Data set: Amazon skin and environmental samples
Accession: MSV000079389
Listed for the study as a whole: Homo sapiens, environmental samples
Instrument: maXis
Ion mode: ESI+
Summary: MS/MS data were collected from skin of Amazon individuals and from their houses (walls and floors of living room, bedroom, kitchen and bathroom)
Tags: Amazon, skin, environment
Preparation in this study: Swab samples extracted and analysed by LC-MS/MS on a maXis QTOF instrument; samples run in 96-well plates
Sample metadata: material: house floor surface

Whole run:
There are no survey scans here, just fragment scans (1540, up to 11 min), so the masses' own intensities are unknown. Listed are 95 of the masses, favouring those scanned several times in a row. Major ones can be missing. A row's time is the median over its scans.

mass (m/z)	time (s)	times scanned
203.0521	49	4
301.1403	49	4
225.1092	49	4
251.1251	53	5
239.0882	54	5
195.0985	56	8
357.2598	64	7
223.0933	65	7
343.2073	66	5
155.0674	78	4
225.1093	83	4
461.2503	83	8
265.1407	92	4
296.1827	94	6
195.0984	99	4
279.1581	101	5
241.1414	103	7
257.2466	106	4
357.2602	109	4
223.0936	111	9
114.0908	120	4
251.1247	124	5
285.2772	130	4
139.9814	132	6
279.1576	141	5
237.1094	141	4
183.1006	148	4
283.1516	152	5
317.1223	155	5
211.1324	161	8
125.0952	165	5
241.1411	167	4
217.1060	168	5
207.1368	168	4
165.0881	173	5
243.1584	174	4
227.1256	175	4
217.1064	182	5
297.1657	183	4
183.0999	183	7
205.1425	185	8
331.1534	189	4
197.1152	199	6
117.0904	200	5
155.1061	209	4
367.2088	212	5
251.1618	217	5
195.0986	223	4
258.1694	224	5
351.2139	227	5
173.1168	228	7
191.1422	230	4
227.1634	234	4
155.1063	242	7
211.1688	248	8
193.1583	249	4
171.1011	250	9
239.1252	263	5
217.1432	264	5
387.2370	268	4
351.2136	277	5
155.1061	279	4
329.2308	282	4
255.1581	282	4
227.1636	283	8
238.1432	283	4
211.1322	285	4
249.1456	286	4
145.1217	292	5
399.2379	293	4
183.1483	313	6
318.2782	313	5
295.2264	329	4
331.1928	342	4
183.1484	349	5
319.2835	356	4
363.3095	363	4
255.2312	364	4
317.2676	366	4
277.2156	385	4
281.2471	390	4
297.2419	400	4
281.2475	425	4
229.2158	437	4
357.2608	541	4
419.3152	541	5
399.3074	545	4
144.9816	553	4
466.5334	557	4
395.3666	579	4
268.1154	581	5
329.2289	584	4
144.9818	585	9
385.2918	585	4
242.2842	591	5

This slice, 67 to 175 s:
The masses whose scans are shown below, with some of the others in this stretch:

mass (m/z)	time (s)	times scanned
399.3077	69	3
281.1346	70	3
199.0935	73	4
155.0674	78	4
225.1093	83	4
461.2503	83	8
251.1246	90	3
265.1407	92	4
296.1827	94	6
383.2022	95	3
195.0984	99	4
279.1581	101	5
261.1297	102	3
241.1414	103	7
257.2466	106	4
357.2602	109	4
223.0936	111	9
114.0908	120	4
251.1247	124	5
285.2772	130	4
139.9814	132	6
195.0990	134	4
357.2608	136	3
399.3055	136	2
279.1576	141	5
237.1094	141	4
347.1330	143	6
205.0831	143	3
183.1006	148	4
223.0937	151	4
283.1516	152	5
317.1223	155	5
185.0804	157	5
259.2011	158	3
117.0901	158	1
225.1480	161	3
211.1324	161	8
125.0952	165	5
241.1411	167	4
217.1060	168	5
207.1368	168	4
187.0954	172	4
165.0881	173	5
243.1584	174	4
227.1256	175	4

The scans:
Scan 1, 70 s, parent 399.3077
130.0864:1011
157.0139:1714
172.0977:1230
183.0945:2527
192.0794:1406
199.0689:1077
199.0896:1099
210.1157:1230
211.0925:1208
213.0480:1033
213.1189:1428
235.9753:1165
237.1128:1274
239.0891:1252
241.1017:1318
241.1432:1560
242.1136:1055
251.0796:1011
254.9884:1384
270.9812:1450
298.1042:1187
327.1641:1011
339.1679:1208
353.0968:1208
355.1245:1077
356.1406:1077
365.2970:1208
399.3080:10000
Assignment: By mass alone: 172.0977 C8H14NO3+.

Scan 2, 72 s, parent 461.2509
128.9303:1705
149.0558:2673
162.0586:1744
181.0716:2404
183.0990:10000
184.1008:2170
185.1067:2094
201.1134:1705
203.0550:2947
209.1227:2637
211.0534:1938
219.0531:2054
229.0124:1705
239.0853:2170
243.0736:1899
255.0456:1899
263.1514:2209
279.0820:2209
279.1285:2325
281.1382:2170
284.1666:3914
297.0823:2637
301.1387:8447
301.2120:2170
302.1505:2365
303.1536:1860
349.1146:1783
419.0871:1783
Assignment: Tentative composition C24H38NaO7+. A better scan would help confirm this.

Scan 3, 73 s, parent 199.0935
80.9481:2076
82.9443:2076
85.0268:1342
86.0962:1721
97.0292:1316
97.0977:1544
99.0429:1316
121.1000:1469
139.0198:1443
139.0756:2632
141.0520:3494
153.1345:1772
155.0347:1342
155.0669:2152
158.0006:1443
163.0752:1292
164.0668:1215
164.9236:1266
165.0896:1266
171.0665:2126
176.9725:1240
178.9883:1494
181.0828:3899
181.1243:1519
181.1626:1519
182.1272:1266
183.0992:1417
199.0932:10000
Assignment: Precursor loses H2O to 181.0828.

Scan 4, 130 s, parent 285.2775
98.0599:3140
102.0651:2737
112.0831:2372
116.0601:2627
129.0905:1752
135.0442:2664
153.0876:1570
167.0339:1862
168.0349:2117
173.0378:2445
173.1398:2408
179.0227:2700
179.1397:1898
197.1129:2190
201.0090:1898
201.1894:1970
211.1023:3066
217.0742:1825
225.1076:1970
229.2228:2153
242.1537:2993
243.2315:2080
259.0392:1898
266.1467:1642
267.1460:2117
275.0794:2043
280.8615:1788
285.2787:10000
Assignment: Tentative composition C18H37O2+. A better scan would help confirm this. Much of the strong signal is not assigned to this ion.

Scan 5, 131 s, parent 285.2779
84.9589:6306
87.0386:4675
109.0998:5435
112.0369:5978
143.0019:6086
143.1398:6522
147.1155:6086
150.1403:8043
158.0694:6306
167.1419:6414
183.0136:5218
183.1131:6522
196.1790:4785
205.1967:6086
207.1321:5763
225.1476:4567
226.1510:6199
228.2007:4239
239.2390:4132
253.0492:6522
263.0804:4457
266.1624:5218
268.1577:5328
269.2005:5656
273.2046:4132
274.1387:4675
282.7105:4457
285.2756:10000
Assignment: Tentative composition C18H37O2+. A better scan would help confirm this. Much of the strong signal is not assigned to this ion.

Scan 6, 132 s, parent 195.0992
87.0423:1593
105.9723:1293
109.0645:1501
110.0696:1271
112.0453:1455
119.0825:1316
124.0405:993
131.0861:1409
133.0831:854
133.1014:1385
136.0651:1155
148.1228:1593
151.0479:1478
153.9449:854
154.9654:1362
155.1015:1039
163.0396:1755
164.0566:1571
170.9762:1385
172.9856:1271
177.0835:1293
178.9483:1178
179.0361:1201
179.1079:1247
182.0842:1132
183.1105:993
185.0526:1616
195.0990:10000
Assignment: Tentative composition C9H16NaO3+. A better scan would help confirm this. Much of the strong signal is not assigned to this ion.

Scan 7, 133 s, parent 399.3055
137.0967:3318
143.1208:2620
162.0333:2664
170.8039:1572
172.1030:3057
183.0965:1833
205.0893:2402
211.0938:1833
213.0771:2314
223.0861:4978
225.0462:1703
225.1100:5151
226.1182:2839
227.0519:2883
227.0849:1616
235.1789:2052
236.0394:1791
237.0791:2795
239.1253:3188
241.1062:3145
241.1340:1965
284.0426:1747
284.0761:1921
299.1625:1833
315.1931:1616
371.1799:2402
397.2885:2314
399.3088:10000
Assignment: By mass alone: 137.0967 C9H13O+.

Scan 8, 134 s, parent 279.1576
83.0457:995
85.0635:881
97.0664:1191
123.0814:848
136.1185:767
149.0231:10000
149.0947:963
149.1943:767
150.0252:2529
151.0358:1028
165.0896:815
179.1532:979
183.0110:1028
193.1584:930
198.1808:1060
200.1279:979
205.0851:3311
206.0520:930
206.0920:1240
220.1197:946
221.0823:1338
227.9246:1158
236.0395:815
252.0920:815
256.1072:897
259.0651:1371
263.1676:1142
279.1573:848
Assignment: [M+H]+ of C16H22O4; a weak lead is Dibutyl phthalate, CCCCOC(=O)c1ccccc1C(=O)OCCCC or something close to it. Class: Benzene and substituted derivatives. A better scan would help confirm this.
Assigned peaks: 123.0814 C8H11O+; 149.0231 C8H5O3+; 193.1584 C13H21O+ (C3H2O3 lost); 205.0851 C12H13O3+ (C4H10O lost); 221.0823 C12H13O4+ (C4H10 lost); 279.1573 C16H23O4+ precursor
Possible structures for C16H22O4 [M+H]+ (probability): Dibutyl phthalate, CCCCOC(=O)c1ccccc1C(=O)OCCCC (0.19); Butyl isobutyl phthalate, CCCCOC(=O)c1ccccc1C(=O)OCC(C)C (0.04); not listed (0.77)

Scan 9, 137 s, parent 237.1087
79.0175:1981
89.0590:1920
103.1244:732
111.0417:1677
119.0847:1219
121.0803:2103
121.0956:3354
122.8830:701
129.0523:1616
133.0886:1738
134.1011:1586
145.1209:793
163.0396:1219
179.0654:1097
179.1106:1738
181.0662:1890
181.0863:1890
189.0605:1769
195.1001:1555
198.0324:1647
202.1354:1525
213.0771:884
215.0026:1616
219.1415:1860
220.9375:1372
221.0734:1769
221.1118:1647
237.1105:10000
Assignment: By mass alone: 89.0590 C4H9O2+. Commonly read as 89.0590 (polyethylene glycol unit), though other structures fit.

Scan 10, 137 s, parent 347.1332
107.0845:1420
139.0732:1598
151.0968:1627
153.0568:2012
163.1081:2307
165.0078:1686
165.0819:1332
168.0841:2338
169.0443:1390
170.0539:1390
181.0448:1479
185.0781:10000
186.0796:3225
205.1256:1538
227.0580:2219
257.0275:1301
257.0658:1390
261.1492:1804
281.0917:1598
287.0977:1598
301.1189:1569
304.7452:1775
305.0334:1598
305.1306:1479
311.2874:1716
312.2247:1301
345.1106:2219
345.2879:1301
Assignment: Tentative composition C15H23O9+. A better scan would help confirm this. Much of the strong signal is not assigned to this ion.

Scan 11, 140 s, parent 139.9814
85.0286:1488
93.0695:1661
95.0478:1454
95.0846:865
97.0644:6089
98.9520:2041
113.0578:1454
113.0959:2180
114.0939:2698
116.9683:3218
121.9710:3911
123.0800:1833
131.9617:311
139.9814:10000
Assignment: Precursor loses H2O to 121.9710.

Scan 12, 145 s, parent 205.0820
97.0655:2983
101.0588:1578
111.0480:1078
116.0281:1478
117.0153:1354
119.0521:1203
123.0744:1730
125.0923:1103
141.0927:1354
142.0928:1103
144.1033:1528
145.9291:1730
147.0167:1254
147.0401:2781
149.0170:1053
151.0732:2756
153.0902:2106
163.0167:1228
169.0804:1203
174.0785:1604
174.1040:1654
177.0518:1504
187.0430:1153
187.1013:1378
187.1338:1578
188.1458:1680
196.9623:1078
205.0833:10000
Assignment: Unknown.

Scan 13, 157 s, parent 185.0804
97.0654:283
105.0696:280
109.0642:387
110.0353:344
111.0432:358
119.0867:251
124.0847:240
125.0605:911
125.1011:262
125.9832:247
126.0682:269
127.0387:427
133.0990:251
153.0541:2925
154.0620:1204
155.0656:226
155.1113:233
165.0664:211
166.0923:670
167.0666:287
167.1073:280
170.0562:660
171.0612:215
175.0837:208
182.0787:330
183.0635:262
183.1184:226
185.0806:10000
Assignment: Ion C9H13O4+, likely [M+H]+ of C9H12O4; structure open.
Assigned peaks: 97.0654 C6H9O+ (C3H4O3 lost); 105.0696 C8H9+ (CH4O4 lost); 109.0642 C7H9O+ (C2H4O3 lost); 110.0353 C6H6O2+•; 111.0432 C6H7O2+ (C3H6O2 lost); 125.0605 C7H9O2+ (C2H4O2 lost); 127.0387 C6H7O3+ (C3H6O lost); 153.0541 C8H9O3+ (CH4O lost); 154.0620 C8H10O3+•; 185.0806 C9H13O4+ precursor
Possible structures for C9H12O4 [M+H]+ (probability): 3,4,5-Trimethoxyphenol, COc1cc(O)cc(OC)c1OC (0.45); 2,4,5-trimethoxyphenol, COc1cc(OC)c(OC)cc1O (0.08); 2,4,6-Trimethoxyphenol, COc1cc(OC)c(O)c(OC)c1 (0.06); 2,3,5-trimethoxyphenol, COc1cc(O)c(OC)c(OC)c1 (0.04); not listed (0.37)

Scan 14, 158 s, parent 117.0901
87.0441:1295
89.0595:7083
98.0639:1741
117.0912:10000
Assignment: Composition C6H13O2+; not identified further.
Assigned peaks: 87.0441 C4H7O2+ (C2H6 lost); 89.0595 C4H9O2+ (C2H4 lost); 117.0912 C6H13O2+ precursor
Possible structures for C6H12O2 [M+H]+ (probability): ethyl butanoate, CCCC(=O)OCC (0.07); Ethyl isobutyrate, CCOC(=O)C(C)C (0.06); Butyl acetate, CCCCOC(C)=O (0.05); not listed (0.82)

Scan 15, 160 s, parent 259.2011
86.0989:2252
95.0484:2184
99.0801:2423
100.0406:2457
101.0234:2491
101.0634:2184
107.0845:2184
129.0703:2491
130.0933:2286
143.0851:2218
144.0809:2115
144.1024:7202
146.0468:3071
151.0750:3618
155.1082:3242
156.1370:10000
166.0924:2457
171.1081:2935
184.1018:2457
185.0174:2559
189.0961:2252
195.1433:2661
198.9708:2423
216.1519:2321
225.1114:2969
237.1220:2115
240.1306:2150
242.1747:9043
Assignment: Tentative composition C13H27N2O3+.

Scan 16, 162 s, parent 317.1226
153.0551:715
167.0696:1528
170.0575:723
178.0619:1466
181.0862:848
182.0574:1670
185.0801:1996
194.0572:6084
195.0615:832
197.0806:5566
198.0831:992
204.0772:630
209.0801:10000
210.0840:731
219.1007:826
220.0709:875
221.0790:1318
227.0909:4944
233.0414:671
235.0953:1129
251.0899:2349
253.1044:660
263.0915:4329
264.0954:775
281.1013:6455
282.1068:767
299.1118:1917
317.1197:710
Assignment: Composition C14H21O8+; not identified further.
Assigned peaks: 153.0551 C8H9O3+; 167.0696 C9H11O3+; 178.0619 C10H10O3+•; 181.0862 C10H13O3+; 182.0574 C9H10O4+•; 185.0801 C9H13O4+; 194.0572 C10H10O4+•; 197.0806 C10H13O4+; 209.0801 C11H13O4+; 219.1007 C13H15O3+; 227.0909 C11H15O5+ (C3H6O3 lost); 235.0953 C13H15O4+; 251.0899 C13H15O5+; 263.0915 C14H15O5+ (3 H2O lost); 281.1013 C14H17O6+ (2 H2O lost); 299.1118 C14H19O7+ (H2O lost); 317.1197 C14H21O8+ precursor

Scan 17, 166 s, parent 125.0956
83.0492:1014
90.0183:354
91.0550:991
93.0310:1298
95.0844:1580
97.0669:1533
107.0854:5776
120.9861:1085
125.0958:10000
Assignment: Ion C8H13O+, likely [M+H]+ of C8H12O; structure open.
Assigned peaks: 83.0492 C5H7O+ (C3H6 lost); 91.0550 C7H7+; 107.0854 C8H11+ (H2O lost); 125.0958 C8H13O+ precursor
Possible structures for C8H12O [M+H]+ (probability): 2-butylfuran, CCCCc1ccco1 (0.39); not listed (0.61)

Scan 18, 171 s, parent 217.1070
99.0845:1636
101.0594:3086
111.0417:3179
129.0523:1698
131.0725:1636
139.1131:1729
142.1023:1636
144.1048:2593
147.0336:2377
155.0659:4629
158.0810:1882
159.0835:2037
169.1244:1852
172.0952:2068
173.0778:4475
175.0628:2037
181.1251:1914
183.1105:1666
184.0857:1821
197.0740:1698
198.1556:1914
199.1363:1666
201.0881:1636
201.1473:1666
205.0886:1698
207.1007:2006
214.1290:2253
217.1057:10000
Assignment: Tentative composition C10H17O5+. A better scan would help confirm this. Much of the strong signal is not assigned to this ion.

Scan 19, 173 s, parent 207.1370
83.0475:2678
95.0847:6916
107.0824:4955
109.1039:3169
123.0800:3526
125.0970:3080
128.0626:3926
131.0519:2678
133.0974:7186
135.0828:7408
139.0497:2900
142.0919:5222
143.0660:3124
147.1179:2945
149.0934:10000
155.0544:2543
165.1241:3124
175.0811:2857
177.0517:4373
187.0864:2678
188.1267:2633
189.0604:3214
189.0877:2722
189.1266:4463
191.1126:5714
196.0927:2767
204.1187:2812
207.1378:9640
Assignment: Composition C13H19O2+; not identified further. A better scan would help confirm this. Much of the strong signal is not assigned to this ion.

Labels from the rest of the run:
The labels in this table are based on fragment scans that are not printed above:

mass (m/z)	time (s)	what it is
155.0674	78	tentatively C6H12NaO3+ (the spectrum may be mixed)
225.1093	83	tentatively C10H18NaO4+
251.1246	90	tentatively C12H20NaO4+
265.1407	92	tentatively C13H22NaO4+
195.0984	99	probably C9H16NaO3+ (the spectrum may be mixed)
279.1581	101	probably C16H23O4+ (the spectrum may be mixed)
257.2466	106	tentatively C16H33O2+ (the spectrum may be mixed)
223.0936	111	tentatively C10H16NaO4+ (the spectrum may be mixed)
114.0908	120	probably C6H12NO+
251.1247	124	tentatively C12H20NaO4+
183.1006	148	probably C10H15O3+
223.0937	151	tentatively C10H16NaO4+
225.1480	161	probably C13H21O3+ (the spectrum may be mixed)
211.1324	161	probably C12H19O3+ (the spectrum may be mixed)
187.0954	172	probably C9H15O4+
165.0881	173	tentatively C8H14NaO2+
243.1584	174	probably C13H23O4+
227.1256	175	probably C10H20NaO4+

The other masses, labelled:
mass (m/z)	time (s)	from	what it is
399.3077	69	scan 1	not assigned
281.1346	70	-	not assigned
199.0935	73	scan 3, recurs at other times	not assigned (perhaps background, or a peak's tail)
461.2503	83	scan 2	tentatively C24H38NaO7+
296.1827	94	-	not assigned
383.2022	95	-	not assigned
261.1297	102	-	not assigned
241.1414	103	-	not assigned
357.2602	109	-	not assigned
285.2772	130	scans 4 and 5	tentatively C18H37O2+ (the spectrum may be mixed)
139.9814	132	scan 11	not assigned
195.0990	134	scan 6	tentatively C9H16NaO3+ (the spectrum may be mixed)
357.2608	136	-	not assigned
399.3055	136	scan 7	not assigned
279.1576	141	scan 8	tentatively Dibutyl phthalate or an isomer, C16H22O4 [M+H]+, usually a lab contaminant
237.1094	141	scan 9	not assigned
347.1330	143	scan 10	tentatively C15H23O9+ (the spectrum may be mixed)
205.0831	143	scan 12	not assigned
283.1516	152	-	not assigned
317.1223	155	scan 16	C14H21O8+
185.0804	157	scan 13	probably C9H12O4 [M+H]+
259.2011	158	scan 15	tentatively C13H27N2O3+
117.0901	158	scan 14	C6H13O2+
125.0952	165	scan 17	probably C8H12O [M+H]+
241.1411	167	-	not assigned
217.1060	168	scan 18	tentatively C10H17O5+ (the spectrum may be mixed)
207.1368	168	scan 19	probably C13H19O2+ (the spectrum may be mixed)